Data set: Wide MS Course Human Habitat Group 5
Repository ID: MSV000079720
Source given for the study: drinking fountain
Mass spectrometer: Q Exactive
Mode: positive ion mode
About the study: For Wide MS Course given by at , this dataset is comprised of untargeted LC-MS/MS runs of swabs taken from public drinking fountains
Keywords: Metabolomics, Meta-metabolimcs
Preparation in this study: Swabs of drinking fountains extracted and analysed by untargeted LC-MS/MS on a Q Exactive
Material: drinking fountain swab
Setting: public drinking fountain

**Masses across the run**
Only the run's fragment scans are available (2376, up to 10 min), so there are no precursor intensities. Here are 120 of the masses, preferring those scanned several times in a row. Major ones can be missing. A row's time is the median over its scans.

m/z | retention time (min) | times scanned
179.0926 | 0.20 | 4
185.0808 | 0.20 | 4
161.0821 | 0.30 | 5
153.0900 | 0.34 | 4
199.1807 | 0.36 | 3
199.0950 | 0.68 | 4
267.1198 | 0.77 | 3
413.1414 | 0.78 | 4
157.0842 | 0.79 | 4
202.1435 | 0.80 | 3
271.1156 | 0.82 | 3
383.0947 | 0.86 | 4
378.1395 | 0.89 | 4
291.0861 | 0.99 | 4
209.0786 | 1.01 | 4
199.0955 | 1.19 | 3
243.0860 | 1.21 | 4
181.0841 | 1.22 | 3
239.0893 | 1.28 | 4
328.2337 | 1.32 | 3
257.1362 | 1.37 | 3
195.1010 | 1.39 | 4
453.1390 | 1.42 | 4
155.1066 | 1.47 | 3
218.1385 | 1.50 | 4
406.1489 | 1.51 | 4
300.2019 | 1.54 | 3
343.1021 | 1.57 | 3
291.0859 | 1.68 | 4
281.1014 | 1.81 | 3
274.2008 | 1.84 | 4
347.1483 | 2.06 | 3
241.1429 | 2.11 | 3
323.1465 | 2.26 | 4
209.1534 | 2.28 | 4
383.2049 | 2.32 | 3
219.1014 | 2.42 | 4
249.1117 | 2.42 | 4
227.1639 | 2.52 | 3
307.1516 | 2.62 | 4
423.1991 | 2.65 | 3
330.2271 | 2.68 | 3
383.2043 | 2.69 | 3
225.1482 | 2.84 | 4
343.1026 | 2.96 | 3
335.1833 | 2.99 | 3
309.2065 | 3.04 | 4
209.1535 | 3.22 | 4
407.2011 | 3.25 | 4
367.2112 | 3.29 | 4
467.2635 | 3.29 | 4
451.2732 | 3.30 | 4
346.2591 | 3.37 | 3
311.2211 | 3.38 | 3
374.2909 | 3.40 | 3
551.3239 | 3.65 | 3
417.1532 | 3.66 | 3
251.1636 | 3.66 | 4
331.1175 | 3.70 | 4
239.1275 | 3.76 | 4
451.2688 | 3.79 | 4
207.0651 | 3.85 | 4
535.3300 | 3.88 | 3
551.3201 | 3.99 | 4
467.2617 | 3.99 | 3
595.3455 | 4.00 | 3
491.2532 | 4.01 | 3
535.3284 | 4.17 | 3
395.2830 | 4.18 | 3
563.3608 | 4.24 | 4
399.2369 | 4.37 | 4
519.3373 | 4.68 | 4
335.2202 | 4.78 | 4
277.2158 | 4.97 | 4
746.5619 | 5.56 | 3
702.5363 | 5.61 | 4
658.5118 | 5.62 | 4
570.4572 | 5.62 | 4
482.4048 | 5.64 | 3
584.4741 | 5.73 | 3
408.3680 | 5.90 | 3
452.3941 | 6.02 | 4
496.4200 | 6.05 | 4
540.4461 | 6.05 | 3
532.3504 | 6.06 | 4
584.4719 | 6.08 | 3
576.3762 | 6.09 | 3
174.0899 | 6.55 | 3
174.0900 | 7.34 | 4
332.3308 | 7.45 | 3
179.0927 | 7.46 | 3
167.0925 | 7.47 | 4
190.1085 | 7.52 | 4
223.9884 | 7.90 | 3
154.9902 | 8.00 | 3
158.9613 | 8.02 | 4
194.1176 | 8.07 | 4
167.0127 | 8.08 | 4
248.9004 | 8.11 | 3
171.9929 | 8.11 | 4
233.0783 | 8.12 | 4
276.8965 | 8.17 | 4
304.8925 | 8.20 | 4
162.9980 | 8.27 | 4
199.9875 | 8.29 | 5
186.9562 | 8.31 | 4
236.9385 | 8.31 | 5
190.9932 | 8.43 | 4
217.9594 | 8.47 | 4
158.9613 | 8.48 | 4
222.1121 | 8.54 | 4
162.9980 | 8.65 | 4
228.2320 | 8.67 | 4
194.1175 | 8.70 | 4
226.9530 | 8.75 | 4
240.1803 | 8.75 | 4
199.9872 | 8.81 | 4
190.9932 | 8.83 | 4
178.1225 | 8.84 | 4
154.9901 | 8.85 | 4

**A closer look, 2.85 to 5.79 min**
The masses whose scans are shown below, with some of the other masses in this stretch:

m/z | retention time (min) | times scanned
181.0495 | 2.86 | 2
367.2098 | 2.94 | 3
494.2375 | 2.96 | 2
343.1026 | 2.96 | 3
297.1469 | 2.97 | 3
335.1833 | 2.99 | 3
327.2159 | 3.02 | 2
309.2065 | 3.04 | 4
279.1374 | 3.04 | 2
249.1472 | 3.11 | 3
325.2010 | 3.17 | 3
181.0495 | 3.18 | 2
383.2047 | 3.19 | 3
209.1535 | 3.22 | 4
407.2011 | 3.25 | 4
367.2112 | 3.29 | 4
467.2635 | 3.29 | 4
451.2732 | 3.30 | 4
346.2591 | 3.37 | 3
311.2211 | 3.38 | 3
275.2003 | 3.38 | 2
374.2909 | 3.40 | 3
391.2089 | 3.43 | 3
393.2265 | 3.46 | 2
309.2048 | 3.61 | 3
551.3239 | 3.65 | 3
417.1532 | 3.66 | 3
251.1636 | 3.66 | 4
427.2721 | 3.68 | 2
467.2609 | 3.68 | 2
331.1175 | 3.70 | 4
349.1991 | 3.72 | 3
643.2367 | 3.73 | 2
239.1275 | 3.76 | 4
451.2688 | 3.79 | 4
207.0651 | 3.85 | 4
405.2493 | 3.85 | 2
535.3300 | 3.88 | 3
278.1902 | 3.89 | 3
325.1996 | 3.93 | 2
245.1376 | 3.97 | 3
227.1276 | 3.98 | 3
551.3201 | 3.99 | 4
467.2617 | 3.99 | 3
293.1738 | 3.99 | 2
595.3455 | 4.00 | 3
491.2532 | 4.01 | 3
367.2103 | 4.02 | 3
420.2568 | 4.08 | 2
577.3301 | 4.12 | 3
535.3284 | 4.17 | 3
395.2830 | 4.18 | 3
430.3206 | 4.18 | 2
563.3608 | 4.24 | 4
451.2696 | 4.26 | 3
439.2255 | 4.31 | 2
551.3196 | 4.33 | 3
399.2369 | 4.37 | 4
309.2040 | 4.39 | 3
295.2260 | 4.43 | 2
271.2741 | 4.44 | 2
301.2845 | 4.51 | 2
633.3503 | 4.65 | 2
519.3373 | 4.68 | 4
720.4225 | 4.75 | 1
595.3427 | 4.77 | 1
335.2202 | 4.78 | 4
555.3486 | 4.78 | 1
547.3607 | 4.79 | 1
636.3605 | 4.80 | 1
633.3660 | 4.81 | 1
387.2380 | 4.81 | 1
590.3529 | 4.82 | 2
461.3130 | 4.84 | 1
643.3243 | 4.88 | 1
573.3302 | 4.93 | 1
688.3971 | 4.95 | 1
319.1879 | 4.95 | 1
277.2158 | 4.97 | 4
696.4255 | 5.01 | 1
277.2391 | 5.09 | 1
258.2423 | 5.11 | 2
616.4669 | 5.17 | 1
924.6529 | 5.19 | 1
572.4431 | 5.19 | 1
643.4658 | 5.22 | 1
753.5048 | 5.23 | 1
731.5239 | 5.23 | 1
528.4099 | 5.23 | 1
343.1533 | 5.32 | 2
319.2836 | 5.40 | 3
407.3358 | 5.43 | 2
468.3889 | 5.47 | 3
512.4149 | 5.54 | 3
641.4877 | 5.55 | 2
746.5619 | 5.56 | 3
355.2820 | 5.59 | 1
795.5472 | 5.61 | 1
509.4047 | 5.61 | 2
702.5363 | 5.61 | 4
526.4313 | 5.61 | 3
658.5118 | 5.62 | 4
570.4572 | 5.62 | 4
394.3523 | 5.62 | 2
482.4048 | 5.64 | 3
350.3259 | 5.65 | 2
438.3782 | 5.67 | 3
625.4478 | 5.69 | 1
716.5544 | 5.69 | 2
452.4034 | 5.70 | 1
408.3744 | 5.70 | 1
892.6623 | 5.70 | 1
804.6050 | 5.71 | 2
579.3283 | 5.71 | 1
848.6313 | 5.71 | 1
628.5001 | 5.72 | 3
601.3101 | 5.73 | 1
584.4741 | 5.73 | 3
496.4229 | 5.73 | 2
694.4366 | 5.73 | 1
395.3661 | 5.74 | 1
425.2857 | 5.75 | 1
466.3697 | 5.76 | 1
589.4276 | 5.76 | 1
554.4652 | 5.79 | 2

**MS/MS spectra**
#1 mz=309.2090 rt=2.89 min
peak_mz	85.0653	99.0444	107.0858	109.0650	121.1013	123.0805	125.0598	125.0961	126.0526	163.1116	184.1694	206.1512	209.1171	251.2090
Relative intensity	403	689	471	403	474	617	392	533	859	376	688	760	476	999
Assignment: Low-mass fragments fit 121.1013 C9H13+, 109.0650 C7H9O+, 107.0858 C8H11+, 99.0444 C5H7O2+, 85.0653 C5H9O+.

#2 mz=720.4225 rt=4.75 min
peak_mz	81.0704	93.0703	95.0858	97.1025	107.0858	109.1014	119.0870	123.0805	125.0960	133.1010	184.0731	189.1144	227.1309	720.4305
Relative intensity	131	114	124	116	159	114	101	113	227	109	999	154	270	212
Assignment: Low-mass fragments fit 133.1010 C10H13+, 109.1014 C8H13+, 107.0858 C8H11+, 95.0858 C7H11+, 93.0703 C7H9+, 81.0704 C6H9+.

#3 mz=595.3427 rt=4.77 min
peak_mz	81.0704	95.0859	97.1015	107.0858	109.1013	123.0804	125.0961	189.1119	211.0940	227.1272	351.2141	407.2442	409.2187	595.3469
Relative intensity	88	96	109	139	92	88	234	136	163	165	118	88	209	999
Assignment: Ion formula probably C30H52NaO10+.
Peak formulas, by exact mass:
m/z 595.3469 C30H52NaO10+ (precursor)
m/z 409.2187 C20H34NaO7+ (loss of C10H18O3)
m/z 407.2442 C23H35O6+
m/z 351.2141 C18H32NaO5+
m/z 227.1272 C12H19O4+
m/z 211.0940 C9H16NaO4+
m/z 189.1119 C9H17O4+
m/z 109.1013 C8H13+
m/z 107.0858 C8H11+
m/z 97.1015 C7H13+
m/z 95.0859 C7H11+
m/z 81.0704 C6H9+

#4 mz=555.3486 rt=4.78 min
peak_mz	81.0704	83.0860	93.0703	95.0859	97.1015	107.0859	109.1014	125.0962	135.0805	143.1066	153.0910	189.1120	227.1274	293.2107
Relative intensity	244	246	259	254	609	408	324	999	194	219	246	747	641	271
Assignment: Ion formula probably C30H51O9+.
Peak formulas, by exact mass:
m/z 293.2107 C18H29O3+
m/z 227.1274 C12H19O4+
m/z 189.1120 C9H17O4+
m/z 153.0910 C9H13O2+
m/z 143.1066 C8H15O2+
m/z 109.1014 C8H13+
m/z 107.0859 C8H11+
m/z 97.1015 C7H13+
m/z 95.0859 C7H11+
m/z 93.0703 C7H9+
m/z 83.0860 C6H11+
m/z 81.0704 C6H9+

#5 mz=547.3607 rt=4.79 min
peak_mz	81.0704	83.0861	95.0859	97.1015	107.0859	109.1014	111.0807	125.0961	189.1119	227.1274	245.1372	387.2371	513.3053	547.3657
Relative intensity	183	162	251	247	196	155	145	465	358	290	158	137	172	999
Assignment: Formula candidates: C32H51O7+, score 0.31; C30H52NaO7+, score 0.08. Low-mass fragments fit 111.0807 C7H11O+, 109.1014 C8H13+, 107.0859 C8H11+, 97.1015 C7H13+, 95.0859 C7H11+, 83.0861 C6H11+, 81.0704 C6H9+.

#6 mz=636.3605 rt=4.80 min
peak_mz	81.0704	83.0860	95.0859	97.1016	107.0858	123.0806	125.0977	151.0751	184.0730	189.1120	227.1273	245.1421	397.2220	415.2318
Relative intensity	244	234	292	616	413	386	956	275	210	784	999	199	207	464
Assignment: C30H54NO13+; most likely C30H50O13 as [M+NH4]+. No structure assigned.
Peak formulas, by exact mass:
m/z 415.2318 C21H35O8+
m/z 397.2220 C21H33O7+
m/z 245.1421 C15H19NO2+•
m/z 227.1273 C12H19O4+
m/z 189.1120 C9H17O4+
m/z 151.0751 C9H11O2+
m/z 107.0858 C8H11+
m/z 97.1016 C7H13+
m/z 95.0859 C7H11+
m/z 83.0860 C6H11+
m/z 81.0704 C6H9+

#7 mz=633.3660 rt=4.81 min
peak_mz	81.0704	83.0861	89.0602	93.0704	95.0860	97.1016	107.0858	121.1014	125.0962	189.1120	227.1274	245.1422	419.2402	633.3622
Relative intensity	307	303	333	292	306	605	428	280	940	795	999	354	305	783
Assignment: Low-mass fragments fit 121.1014 C9H13+, 107.0858 C8H11+, 97.1016 C7H13+, 95.0860 C7H11+, 93.0704 C7H9+, 89.0602 C4H9O2+, 83.0861 C6H11+, 81.0704 C6H9+.

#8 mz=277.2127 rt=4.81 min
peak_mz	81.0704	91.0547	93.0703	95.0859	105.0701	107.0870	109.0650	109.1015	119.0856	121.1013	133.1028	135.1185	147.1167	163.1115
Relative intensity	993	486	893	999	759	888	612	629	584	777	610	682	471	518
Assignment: Formula candidates: C13H29N2O4+, score 0.42. Low-mass fragments fit 109.1015 C8H13+, 95.0859 C7H11+, 81.0704 C6H9+.

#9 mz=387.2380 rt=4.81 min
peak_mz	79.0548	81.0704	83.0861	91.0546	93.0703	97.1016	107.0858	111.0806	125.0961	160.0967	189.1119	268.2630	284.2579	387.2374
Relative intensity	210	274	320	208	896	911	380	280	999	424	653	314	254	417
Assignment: Composition C20H35O7+; not identified further. This scan alone may not settle the call.
Peak formulas, by exact mass:
m/z 387.2374 C20H35O7+ (precursor)
m/z 189.1119 C9H17O4+ (loss of C11H18O3)
m/z 111.0806 C7H11O+
m/z 107.0858 C8H11+
m/z 97.1016 C7H13+
m/z 93.0703 C7H9+
m/z 91.0546 C7H7+
m/z 83.0861 C6H11+
m/z 81.0704 C6H9+
m/z 79.0548 C6H7+

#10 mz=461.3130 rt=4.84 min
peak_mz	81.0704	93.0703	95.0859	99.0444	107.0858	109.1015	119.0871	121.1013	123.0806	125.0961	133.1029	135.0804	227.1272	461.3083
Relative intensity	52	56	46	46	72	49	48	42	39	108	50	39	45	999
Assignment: Low-mass fragments fit 121.1013 C9H13+, 109.1015 C8H13+, 107.0858 C8H11+, 99.0444 C5H7O2+, 95.0859 C7H11+, 93.0703 C7H9+, 81.0704 C6H9+.

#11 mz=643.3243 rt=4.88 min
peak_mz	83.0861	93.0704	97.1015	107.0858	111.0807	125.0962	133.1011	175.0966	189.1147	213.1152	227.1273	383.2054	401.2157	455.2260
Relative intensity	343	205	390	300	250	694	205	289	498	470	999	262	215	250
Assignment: Low-mass fragments fit 133.1011 C10H13+, 111.0807 C7H11O+, 107.0858 C8H11+, 97.1015 C7H13+, 93.0704 C7H9+, 83.0861 C6H11+.

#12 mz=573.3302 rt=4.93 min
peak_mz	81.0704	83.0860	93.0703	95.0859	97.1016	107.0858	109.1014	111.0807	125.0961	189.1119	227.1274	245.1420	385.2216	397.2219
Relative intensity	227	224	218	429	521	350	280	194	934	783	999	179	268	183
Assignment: Low-mass fragments fit 111.0807 C7H11O+, 109.1014 C8H13+, 107.0858 C8H11+, 97.1016 C7H13+, 95.0859 C7H11+, 93.0703 C7H9+, 83.0860 C6H11+, 81.0704 C6H9+.

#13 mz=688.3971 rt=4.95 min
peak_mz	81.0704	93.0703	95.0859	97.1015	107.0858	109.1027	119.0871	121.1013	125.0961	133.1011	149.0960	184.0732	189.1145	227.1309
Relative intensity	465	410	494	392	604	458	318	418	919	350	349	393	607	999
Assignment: Low-mass fragments fit 149.0960 C10H13O+, 133.1011 C10H13+, 121.1013 C9H13+, 107.0858 C8H11+, 97.1015 C7H13+, 95.0859 C7H11+, 93.0703 C7H9+, 81.0704 C6H9+.

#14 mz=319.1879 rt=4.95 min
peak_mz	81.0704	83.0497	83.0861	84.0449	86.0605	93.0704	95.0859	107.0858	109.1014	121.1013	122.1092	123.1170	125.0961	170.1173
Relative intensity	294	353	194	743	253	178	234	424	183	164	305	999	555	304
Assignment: Low-mass fragments fit 123.1170 C9H15+, 121.1013 C9H13+, 109.1014 C8H13+, 107.0858 C8H11+, 95.0859 C7H11+, 93.0704 C7H9+, 86.0605 C4H8NO+, 84.0449 C4H6NO+, 83.0861 C6H11+, 83.0497 C5H7O+, 81.0704 C6H9+.

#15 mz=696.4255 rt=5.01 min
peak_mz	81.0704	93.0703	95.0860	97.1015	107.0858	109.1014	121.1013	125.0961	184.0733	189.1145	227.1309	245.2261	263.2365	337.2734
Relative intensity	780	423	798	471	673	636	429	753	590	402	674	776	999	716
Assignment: Formula candidates: C44H58NO6+, score 0.22. Low-mass fragments fit 121.1013 C9H13+, 109.1014 C8H13+, 107.0858 C8H11+, 97.1015 C7H13+, 95.0860 C7H11+, 93.0703 C7H9+, 81.0704 C6H9+.

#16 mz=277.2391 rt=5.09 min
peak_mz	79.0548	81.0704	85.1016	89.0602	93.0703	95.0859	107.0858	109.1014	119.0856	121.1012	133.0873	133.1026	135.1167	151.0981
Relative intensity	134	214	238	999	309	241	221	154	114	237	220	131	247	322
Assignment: Low-mass fragments fit 89.0602 C4H9O2+, 85.1016 C6H13+.

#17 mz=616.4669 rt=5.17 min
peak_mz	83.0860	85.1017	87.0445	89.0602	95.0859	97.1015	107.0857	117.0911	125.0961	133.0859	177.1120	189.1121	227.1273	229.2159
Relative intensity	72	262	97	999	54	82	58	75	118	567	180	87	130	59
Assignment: Low-mass fragments fit 133.0859 C6H13O3+, 117.0911 C6H13O2+, 107.0857 C8H11+, 97.1015 C7H13+, 95.0859 C7H11+, 89.0602 C4H9O2+, 87.0445 C4H7O2+, 85.1017 C6H13+, 83.0860 C6H11+.

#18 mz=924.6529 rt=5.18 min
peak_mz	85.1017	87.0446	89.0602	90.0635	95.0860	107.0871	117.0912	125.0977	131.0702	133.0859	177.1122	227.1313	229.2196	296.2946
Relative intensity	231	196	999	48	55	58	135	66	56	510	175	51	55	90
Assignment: Low-mass fragments fit 133.0859 C6H13O3+, 131.0702 C6H11O3+, 117.0912 C6H13O2+, 95.0860 C7H11+, 89.0602 C4H9O2+, 87.0446 C4H7O2+, 85.1017 C6H13+.

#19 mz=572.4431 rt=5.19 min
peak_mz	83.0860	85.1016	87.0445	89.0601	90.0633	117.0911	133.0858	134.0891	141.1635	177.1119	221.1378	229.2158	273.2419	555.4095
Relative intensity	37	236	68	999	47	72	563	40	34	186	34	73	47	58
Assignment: Low-mass fragments fit 133.0858 C6H13O3+, 117.0911 C6H13O2+, 89.0601 C4H9O2+, 87.0445 C4H7O2+, 85.1016 C6H13+.

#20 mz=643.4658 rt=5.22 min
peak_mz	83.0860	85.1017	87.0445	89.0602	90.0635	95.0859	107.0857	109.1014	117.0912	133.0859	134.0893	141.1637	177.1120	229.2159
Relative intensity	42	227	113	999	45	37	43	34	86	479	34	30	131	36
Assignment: Low-mass fragments fit 133.0859 C6H13O3+, 117.0912 C6H13O2+, 89.0602 C4H9O2+, 87.0445 C4H7O2+, 85.1017 C6H13+.

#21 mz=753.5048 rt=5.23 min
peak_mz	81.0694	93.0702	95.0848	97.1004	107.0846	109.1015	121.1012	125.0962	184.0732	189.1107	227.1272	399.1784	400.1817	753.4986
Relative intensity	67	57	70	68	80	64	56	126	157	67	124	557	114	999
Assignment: Low-mass fragments fit 121.1012 C9H13+, 109.1015 C8H13+, 95.0848 C7H11+, 93.0702 C7H9+, 81.0694 C6H9+.

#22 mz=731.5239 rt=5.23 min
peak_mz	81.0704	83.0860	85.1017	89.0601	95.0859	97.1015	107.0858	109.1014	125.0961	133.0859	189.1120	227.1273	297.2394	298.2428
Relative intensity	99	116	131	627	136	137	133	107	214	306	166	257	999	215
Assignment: Low-mass fragments fit 133.0859 C6H13O3+, 109.1014 C8H13+, 107.0858 C8H11+, 97.1015 C7H13+, 95.0859 C7H11+, 89.0601 C4H9O2+, 85.1017 C6H13+, 83.0860 C6H11+, 81.0704 C6H9+.

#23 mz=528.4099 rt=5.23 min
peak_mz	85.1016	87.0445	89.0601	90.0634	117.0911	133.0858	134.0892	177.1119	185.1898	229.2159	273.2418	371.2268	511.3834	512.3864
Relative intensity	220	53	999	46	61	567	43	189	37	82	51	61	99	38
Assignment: Tentatively CCCCCCCCCCOCCOCCOCCOCCOCCOCCOCCOCCO or a related isomer (C26H54O9, [M+NH4]+).
Peak formulas, by exact mass:
m/z 511.3834 C26H55O9+ (loss of NH3)
m/z 371.2268 C16H35O9+ (loss of C10H23N)
m/z 273.2418 C16H33O3+
m/z 229.2159 C14H29O2+
m/z 177.1119 C8H17O4+
m/z 133.0858 C6H13O3+
m/z 117.0911 C6H13O2+
m/z 89.0601 C4H9O2+
m/z 87.0445 C4H7O2+
m/z 85.1016 C6H13+

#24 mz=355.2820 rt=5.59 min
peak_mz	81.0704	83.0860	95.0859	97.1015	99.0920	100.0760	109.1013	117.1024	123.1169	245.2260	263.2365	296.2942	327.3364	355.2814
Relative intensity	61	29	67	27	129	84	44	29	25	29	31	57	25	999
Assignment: Ion formula probably C19H40NaO4+.
Peak formulas, by exact mass:
m/z 355.2814 C19H40NaO4+ (precursor)
m/z 263.2365 C18H31O+
m/z 245.2260 C18H29+
m/z 123.1169 C9H15+
m/z 109.1013 C8H13+
m/z 97.1015 C7H13+
m/z 95.0859 C7H11+
m/z 83.0860 C6H11+
m/z 81.0704 C6H9+

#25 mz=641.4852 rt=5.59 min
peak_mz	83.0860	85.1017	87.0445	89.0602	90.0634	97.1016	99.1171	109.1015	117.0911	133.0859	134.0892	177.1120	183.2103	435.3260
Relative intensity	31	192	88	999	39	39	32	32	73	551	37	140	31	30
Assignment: Ion formula probably C33H69O11+. This scan alone may not settle the call.
Peak formulas, by exact mass:
m/z 177.1120 C8H17O4+
m/z 133.0859 C6H13O3+
m/z 117.0911 C6H13O2+
m/z 89.0602 C4H9O2+
m/z 87.0445 C4H7O2+
m/z 85.1017 C6H13+

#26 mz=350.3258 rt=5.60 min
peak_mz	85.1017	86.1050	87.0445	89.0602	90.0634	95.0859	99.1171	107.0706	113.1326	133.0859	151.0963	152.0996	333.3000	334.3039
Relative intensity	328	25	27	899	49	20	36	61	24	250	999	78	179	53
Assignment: Tentatively 2-[2-(2-tridecoxyethoxy)ethoxy]ethanol, CCCCCCCCCCCCCOCCOCCOCCO or a related isomer (C19H40O4, [M+NH4]+). Likely class: Organooxygen compounds.
Peak formulas, by exact mass:
m/z 333.3000 C19H41O4+ (loss of NH3)
m/z 151.0963 C6H15O4+ (loss of C13H29N)
m/z 107.0706 C4H11O3+
m/z 85.1017 C6H13+

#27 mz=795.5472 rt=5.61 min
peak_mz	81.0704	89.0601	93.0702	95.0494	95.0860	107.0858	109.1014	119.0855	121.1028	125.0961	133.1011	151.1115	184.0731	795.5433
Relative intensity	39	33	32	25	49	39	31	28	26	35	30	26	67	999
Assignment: Low-mass fragments fit 133.1011 C10H13+, 119.0855 C9H11+, 109.1014 C8H13+, 107.0858 C8H11+, 95.0860 C7H11+, 95.0494 C6H7O+, 93.0702 C7H9+, 89.0601 C4H9O2+, 81.0704 C6H9+.

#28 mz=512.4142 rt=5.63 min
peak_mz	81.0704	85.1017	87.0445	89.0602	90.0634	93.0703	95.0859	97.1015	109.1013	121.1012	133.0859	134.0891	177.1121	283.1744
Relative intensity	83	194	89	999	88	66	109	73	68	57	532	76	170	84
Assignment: Tentatively Dodecylheptaglycol, CCCCCCCCCCCCOCCOCCOCCOCCOCCOCCOCCO or a related isomer (C26H54O8, [M+NH4]+). Likely class: Organooxygen compounds.
Peak formulas, by exact mass:
m/z 283.1744 C12H27O7+
m/z 177.1121 C8H17O4+
m/z 133.0859 C6H13O3+
m/z 121.1012 C9H13+
m/z 109.1013 C8H13+
m/z 97.1015 C7H13+
m/z 95.0859 C7H11+
m/z 93.0703 C7H9+
m/z 89.0602 C4H9O2+
m/z 87.0445 C4H7O2+
m/z 85.1017 C6H13+
m/z 81.0704 C6H9+

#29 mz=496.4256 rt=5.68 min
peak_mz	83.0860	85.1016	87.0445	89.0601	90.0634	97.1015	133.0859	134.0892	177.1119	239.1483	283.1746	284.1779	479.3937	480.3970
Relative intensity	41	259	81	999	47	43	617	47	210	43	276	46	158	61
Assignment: Low-mass fragments fit 133.0859 C6H13O3+, 89.0601 C4H9O2+, 87.0445 C4H7O2+, 85.1016 C6H13+.

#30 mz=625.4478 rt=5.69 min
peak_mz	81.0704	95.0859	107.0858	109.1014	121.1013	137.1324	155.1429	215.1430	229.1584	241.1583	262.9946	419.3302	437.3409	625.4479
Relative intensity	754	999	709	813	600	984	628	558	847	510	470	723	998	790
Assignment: Low-mass fragments fit 137.1324 C10H17+, 121.1013 C9H13+, 109.1014 C8H13+, 107.0858 C8H11+, 95.0859 C7H11+, 81.0704 C6H9+.

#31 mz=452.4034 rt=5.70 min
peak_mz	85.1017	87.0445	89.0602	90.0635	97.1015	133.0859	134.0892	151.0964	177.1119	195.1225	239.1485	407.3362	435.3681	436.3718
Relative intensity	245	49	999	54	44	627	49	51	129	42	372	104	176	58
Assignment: Low-mass fragments fit 133.0859 C6H13O3+, 89.0602 C4H9O2+, 85.1017 C6H13+.

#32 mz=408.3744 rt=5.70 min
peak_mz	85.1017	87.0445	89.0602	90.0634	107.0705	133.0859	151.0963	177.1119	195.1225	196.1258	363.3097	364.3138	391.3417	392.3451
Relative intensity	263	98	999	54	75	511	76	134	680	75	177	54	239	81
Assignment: Low-mass fragments fit 133.0859 C6H13O3+, 107.0705 C4H11O3+, 89.0602 C4H9O2+, 87.0445 C4H7O2+, 85.1017 C6H13+.

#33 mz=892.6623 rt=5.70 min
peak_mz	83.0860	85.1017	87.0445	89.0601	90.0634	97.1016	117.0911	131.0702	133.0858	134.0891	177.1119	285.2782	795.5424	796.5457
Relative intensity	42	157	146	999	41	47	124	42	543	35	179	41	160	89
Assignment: Low-mass fragments fit 133.0858 C6H13O3+, 117.0911 C6H13O2+, 89.0601 C4H9O2+, 87.0445 C4H7O2+, 85.1017 C6H13+.

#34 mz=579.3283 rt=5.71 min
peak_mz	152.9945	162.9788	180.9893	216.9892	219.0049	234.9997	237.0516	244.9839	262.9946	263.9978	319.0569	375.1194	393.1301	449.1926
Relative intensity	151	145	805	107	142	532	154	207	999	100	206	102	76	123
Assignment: Ion formula probably C28H52O10P+.
Peak formulas, by exact mass:
m/z 449.1926 C20H34O9P+ (loss of C8H18O)
m/z 393.1301 C16H26O9P+ (loss of C12H26O)
m/z 262.9946 C8H8O8P+
m/z 244.9839 C8H6O7P+
m/z 237.0516 C8H14O6P+
m/z 234.9997 C7H8O7P+
m/z 219.0049 C7H8O6P+
m/z 216.9892 C7H6O6P+
m/z 180.9893 C4H6O6P+
m/z 162.9788 C4H4O5P+
m/z 152.9945 C3H6O5P+

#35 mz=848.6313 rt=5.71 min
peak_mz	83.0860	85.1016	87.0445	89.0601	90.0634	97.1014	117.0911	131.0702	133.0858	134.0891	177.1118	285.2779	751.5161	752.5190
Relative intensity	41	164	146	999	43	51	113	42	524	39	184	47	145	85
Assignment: C42H90NO15+; most likely C42H86O15 as [M+NH4]+. No structure assigned.
Structure candidates for C42H86O15 [M+NH4]+, most likely first:
CCCCCCCCCCCCCCOCCOCCOCCOCCOCCOCCOCCOCCOCCOCCOCCOCCOCCOCCO 0.47
something else 0.53
Peak formulas, by exact mass:
m/z 285.2779 C18H37O2+
m/z 177.1118 C8H17O4+
m/z 133.0858 C6H13O3+
m/z 131.0702 C6H11O3+
m/z 117.0911 C6H13O2+
m/z 97.1014 C7H13+
m/z 89.0601 C4H9O2+
m/z 87.0445 C4H7O2+
m/z 85.1016 C6H13+
m/z 83.0860 C6H11+

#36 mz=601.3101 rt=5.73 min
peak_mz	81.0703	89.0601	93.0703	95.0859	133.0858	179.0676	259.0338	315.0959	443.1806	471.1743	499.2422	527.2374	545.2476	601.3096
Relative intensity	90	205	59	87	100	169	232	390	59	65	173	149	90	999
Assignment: C28H51NaO10P+; most likely C28H51O10P as [M+Na]+. No structure assigned. This scan alone may not settle the call.
Peak formulas, by exact mass:
m/z 601.3096 C28H51NaO10P+ (precursor)
m/z 545.2476 C24H43NaO10P+ (loss of C4H8)
m/z 527.2374 C24H41NaO9P+ (loss of C4H10O)
m/z 499.2422 C23H41NaO8P+ (loss of C5H10O2)
m/z 471.1743 C20H33NaO9P+ (loss of C8H18O)
m/z 443.1806 C19H33NaO8P+ (loss of C9H18O2)
m/z 315.0959 C12H21NaO6P+
m/z 259.0338 C8H13NaO6P+
m/z 179.0676 C8H12NaO3+
m/z 133.0858 C6H13O3+
m/z 95.0859 C7H11+
m/z 93.0703 C7H9+
m/z 89.0601 C4H9O2+
m/z 81.0703 C6H9+

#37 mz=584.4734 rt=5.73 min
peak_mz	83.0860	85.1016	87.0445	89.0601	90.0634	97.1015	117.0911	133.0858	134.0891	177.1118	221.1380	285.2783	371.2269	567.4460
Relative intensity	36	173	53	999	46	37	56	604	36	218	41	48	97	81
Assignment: Tentatively CCCCCCCCCCCCCCOCCOCCOCCOCCOCCOCCOCCOCCO or a related isomer (C30H62O9, [M+NH4]+).
Peak formulas, by exact mass:
m/z 567.4460 C30H63O9+ (loss of NH3)
m/z 371.2269 C16H35O9+
m/z 285.2783 C18H37O2+
m/z 221.1380 C10H21O5+
m/z 177.1118 C8H17O4+
m/z 133.0858 C6H13O3+
m/z 117.0911 C6H13O2+
m/z 89.0601 C4H9O2+
m/z 87.0445 C4H7O2+
m/z 85.1016 C6H13+

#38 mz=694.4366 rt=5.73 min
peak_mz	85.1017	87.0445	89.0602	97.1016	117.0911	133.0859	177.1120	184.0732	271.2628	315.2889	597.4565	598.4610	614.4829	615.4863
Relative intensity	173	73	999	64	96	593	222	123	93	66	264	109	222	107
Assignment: Tentatively CCCCCCCCCCCCCOCCOCCOCCOCCOCCOCCOCCOCCOCCOS(=O)(=O)O or a related isomer (C31H64O13S, [M+NH4]+).
Structure candidates for C31H64O13S [M+NH4]+, most likely first:
CCCCCCCCCCCCCOCCOCCOCCOCCOCCOCCOCCOCCOCCOS(=O)(=O)O 0.35
something else 0.65
Peak formulas, by exact mass:
m/z 597.4565 C31H65O10+ (loss of H3NO3S)
m/z 315.2889 C19H39O3+
m/z 271.2628 C17H35O2+
m/z 177.1120 C8H17O4+
m/z 133.0859 C6H13O3+
m/z 117.0911 C6H13O2+
m/z 97.1016 C7H13+
m/z 89.0602 C4H9O2+
m/z 87.0445 C4H7O2+
m/z 85.1017 C6H13+

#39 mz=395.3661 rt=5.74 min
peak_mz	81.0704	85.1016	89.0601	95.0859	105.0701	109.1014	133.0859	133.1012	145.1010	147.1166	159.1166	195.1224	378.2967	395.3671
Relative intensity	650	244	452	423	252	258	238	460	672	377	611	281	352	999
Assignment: Ion formula probably C29H47+.
Structure candidates, most likely first:
Ikshusterol, CCC(CCC(C)C1CCC2C3C(O)C=C4CC(O)CCC4(C)C3CCC12C)C(C)C as [M+H-2H2O]+ 0.19
Stigmast-4-ene-3,6-diol, CCC(CCC(C)C1CCC2C3CC(O)C4=CC(O)CCC4(C)C3CCC12C)C(C)C as [M+H-2H2O]+ 0.04
CCC(CCC(C)C1CCC2C3C=CC4=CC=CCC4(C)C3CCC12C)C(C)C as [M+H]+ 0.04
something else 0.73
Peak formulas, by exact mass:
m/z 395.3671 C29H47+ (precursor)
m/z 159.1166 C12H15+
m/z 147.1166 C11H15+
m/z 145.1010 C11H13+
m/z 133.1012 C10H13+
m/z 109.1014 C8H13+
m/z 105.0701 C8H9+
m/z 95.0859 C7H11+
m/z 85.1016 C6H13+
m/z 81.0704 C6H9+

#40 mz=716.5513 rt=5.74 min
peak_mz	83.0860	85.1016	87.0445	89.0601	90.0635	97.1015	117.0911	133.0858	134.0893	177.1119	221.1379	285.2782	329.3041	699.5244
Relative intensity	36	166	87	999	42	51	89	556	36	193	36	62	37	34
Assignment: Tentatively CCCCCCCCCCCCCCOCCOCCOCCOCCOCCOCCOCCOCCOCCOCCOCCO or a related isomer (C36H74O12, [M+NH4]+). Likely class: Organooxygen compounds.
Peak formulas, by exact mass:
m/z 285.2782 C18H37O2+
m/z 177.1119 C8H17O4+
m/z 133.0858 C6H13O3+
m/z 117.0911 C6H13O2+
m/z 97.1015 C7H13+
m/z 89.0601 C4H9O2+
m/z 87.0445 C4H7O2+
m/z 85.1016 C6H13+

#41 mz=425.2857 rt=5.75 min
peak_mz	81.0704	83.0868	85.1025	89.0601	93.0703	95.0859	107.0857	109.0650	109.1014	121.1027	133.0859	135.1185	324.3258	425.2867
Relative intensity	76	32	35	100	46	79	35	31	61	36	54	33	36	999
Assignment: Ion formula probably C22H42NaO6+. Another ion of the same compound would help confirm this.
Peak formulas, by exact mass:
m/z 425.2867 C22H42NaO6+ (precursor)
m/z 109.1014 C8H13+
m/z 109.0650 C7H9O+
m/z 107.0857 C8H11+
m/z 95.0859 C7H11+
m/z 93.0703 C7H9+
m/z 81.0704 C6H9+

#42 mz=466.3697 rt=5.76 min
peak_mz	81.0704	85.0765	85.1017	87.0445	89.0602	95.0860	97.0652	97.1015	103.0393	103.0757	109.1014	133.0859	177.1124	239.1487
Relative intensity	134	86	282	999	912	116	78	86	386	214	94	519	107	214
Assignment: Low-mass fragments fit 133.0859 C6H13O3+, 109.1014 C8H13+, 103.0757 C5H11O2+, 103.0393 C4H7O3+, 97.1015 C7H13+, 97.0652 C6H9O+, 95.0860 C7H11+, 89.0602 C4H9O2+, 87.0445 C4H7O2+, 85.1017 C6H13+, 85.0765 C4H9N2+, 81.0704 C6H9+.

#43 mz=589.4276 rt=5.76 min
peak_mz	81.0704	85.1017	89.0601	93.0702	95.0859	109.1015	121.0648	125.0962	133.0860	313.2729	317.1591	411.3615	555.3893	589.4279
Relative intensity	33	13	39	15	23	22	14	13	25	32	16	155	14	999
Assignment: Elutes with scan 37, and together they fit one molecule, C30H62O9, as [M+NH4]+ there and [M+Na]+ here. So this ion is probably C30H62NaO9+.
Peak formulas, by exact mass:
m/z 589.4279 C30H62NaO9+ (precursor)
m/z 313.2729 C19H37O3+
m/z 133.0860 C6H13O3+
m/z 121.0648 C8H9O+
m/z 109.1015 C8H13+
m/z 95.0859 C7H11+
m/z 93.0702 C7H9+
m/z 89.0601 C4H9O2+
m/z 85.1017 C6H13+
m/z 81.0704 C6H9+

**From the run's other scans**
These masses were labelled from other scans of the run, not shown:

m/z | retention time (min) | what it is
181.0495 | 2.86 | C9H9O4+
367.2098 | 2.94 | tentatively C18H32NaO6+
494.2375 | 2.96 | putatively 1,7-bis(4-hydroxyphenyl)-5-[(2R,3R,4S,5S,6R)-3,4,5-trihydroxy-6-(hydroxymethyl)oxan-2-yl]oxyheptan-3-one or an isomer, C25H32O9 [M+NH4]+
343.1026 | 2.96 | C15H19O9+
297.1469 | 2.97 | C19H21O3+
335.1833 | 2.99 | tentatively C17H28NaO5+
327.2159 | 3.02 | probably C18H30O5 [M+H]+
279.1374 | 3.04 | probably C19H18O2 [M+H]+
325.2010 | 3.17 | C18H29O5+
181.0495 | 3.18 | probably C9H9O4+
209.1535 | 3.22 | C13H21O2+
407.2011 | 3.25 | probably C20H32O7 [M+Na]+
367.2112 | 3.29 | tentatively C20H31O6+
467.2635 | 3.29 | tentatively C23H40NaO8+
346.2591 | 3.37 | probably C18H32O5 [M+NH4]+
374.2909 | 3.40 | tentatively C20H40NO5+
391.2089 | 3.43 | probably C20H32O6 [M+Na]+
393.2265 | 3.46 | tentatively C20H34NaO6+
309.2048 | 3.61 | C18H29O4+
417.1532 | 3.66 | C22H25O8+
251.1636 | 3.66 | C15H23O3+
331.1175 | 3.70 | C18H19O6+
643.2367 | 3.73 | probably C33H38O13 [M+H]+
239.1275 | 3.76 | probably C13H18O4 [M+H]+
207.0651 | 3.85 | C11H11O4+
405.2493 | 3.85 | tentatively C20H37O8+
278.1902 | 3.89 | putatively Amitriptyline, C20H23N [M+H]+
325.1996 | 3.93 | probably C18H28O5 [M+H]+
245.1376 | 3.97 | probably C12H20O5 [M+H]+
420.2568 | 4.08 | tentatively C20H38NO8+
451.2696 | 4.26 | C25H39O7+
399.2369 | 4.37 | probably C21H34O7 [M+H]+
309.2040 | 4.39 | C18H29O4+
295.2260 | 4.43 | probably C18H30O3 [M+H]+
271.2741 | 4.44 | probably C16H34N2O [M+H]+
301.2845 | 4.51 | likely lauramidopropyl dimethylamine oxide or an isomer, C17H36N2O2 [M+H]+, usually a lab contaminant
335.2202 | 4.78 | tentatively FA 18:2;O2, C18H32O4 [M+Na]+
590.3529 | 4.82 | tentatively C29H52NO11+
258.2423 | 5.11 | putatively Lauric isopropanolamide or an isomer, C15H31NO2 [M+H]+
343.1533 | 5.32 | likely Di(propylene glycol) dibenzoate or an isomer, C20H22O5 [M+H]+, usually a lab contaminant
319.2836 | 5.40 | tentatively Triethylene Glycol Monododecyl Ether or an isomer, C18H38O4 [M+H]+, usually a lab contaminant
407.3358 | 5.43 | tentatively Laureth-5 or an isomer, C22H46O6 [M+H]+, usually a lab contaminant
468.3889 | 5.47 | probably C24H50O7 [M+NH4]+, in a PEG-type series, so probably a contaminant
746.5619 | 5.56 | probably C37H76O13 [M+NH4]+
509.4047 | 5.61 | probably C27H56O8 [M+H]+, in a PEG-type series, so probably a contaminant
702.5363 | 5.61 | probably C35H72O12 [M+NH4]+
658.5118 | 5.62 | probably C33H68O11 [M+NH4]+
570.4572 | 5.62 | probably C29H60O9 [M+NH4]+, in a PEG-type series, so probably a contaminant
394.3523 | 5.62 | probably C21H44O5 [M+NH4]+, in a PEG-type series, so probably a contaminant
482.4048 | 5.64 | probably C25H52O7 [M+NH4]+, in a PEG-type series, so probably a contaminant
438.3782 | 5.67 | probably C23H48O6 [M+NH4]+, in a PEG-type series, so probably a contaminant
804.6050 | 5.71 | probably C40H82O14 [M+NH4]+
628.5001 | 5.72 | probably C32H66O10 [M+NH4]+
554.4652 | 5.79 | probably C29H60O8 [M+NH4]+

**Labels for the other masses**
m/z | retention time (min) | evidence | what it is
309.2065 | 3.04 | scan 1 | unknown
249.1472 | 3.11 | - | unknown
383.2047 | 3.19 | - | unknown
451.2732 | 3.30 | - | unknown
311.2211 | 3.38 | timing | probably [M+H-H2O]+ of the molecule that gives 346.2591 (C18H32O5)
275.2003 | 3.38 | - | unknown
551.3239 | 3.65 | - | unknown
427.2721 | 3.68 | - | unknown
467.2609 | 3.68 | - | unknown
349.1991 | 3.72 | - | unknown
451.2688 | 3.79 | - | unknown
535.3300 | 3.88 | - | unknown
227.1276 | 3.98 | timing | probably [M+H-H2O]+ of the molecule that gives 245.1376 (C12H20O5)
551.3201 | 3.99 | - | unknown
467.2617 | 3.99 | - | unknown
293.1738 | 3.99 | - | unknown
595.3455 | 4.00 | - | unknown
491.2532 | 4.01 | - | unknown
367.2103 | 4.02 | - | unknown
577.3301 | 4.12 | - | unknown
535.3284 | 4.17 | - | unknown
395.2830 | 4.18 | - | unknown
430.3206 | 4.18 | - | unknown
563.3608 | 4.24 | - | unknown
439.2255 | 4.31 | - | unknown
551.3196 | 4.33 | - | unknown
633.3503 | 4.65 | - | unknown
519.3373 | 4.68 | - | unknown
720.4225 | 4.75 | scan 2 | unknown
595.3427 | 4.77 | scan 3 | tentatively C30H52NaO10+
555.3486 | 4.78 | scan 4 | tentatively C30H51O9+
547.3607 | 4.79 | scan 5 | unknown
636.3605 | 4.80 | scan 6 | probably C30H50O13 [M+NH4]+
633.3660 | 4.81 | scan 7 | unknown
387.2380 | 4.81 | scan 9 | probably C20H35O7+
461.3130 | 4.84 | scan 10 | unknown
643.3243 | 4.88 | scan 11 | unknown
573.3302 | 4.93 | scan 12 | unknown
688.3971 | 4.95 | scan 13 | unknown
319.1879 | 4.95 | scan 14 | unknown
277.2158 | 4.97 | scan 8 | unknown
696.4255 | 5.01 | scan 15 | unknown
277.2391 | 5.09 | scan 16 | unknown
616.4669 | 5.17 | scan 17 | unknown
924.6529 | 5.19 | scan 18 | unknown
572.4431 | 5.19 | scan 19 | unknown
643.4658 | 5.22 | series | probably a PEG-type polymer or detergent, in a series with steps of C2H4O
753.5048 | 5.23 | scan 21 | unknown
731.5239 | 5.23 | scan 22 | unknown
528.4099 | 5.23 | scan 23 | tentatively CCCCCCCCCCOCCOCCOCCOCCOCCOCCOCCOCCO or an isomer, C26H54O9 [M+NH4]+, usually a lab contaminant
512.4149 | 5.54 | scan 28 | tentatively Dodecylheptaglycol or an isomer, C26H54O8 [M+NH4]+, usually a lab contaminant
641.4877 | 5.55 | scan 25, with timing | probably [M+H]+ of the molecule that gives 658.5118 (C33H68O11)
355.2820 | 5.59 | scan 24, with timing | probably [M+Na]+ of the molecule that gives 350.3259 (tentatively 2-[2-(2-tridecoxyethoxy)ethoxy]ethanol or an isomer), usually a lab contaminant
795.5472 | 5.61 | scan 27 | unknown
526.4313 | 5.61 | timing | probably [M+NH4]+ of the molecule that gives 509.4047 (C27H56O8), in a PEG-type series, so probably a contaminant
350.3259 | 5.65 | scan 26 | tentatively 2-[2-(2-tridecoxyethoxy)ethoxy]ethanol or an isomer, C19H40O4 [M+NH4]+, usually a lab contaminant
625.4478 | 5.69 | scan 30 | unknown
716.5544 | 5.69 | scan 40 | tentatively CCCCCCCCCCCCCCOCCOCCOCCOCCOCCOCCOCCOCCOCCOCCOCCO or an isomer, C36H74O12 [M+NH4]+, usually a lab contaminant
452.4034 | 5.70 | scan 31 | unknown
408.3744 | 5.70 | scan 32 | unknown
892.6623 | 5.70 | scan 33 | unknown
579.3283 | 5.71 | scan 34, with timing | probably [M+H]+ of the molecule that gives 601.3101 (C28H51O10P)
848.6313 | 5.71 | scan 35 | probably C42H86O15 [M+NH4]+
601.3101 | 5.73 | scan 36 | probably C28H51O10P [M+Na]+
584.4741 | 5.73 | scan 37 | tentatively CCCCCCCCCCCCCCOCCOCCOCCOCCOCCOCCOCCOCCO or an isomer, C30H62O9 [M+NH4]+, usually a lab contaminant
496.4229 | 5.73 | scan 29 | unknown
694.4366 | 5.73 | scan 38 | tentatively CCCCCCCCCCCCCOCCOCCOCCOCCOCCOCCOCCOCCOCCOS(=O)(=O)O or an isomer, C31H64O13S [M+NH4]+, usually a lab contaminant
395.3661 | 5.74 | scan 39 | tentatively C29H47+
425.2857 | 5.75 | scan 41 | tentatively C22H42NaO6+
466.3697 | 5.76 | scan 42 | unknown
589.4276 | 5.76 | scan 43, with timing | probably [M+Na]+ of the molecule that gives 584.4741 (tentatively CCCCCCCCCCCCCCOCCOCCOCCOCCOCCOCCOCCOCCO or an isomer), usually a lab contaminant

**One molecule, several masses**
- At 3.37 min, 2 masses probably come from one molecule, C18H32O5: 346.2591 [M+NH4]+ and 311.2211 [M+H-H2O]+.
- At 3.97 min, 2 masses probably come from one molecule, C12H20O5: 245.1376 [M+H]+ and 227.1276 [M+H-H2O]+.
- At 5.61 min, 2 masses probably come from one molecule, C27H56O8, in a PEG-type series, so probably a contaminant: 509.4047 [M+H]+ and 526.4313 [M+NH4]+.
- At 5.62 min, 2 masses probably come from one molecule, C33H68O11: 658.5118 [M+NH4]+ and 641.4877 [M+H]+.
- At 5.65 min, 2 masses probably come from one molecule, tentatively 2-[2-(2-tridecoxyethoxy)ethoxy]ethanol or an isomer (C19H40O4), usually a lab contaminant: 350.3259 [M+NH4]+ and 355.2820 [M+Na]+.
- At 5.73 min, 2 masses probably come from one molecule, C28H51O10P: 601.3101 [M+Na]+ and 579.3283 [M+H]+.
- At 5.73 min, 2 masses probably come from one molecule, tentatively CCCCCCCCCCCCCCOCCOCCOCCOCCOCCOCCOCCOCCO or an isomer (C30H62O9), usually a lab contaminant: 584.4741 [M+NH4]+ and 589.4276 [M+Na]+.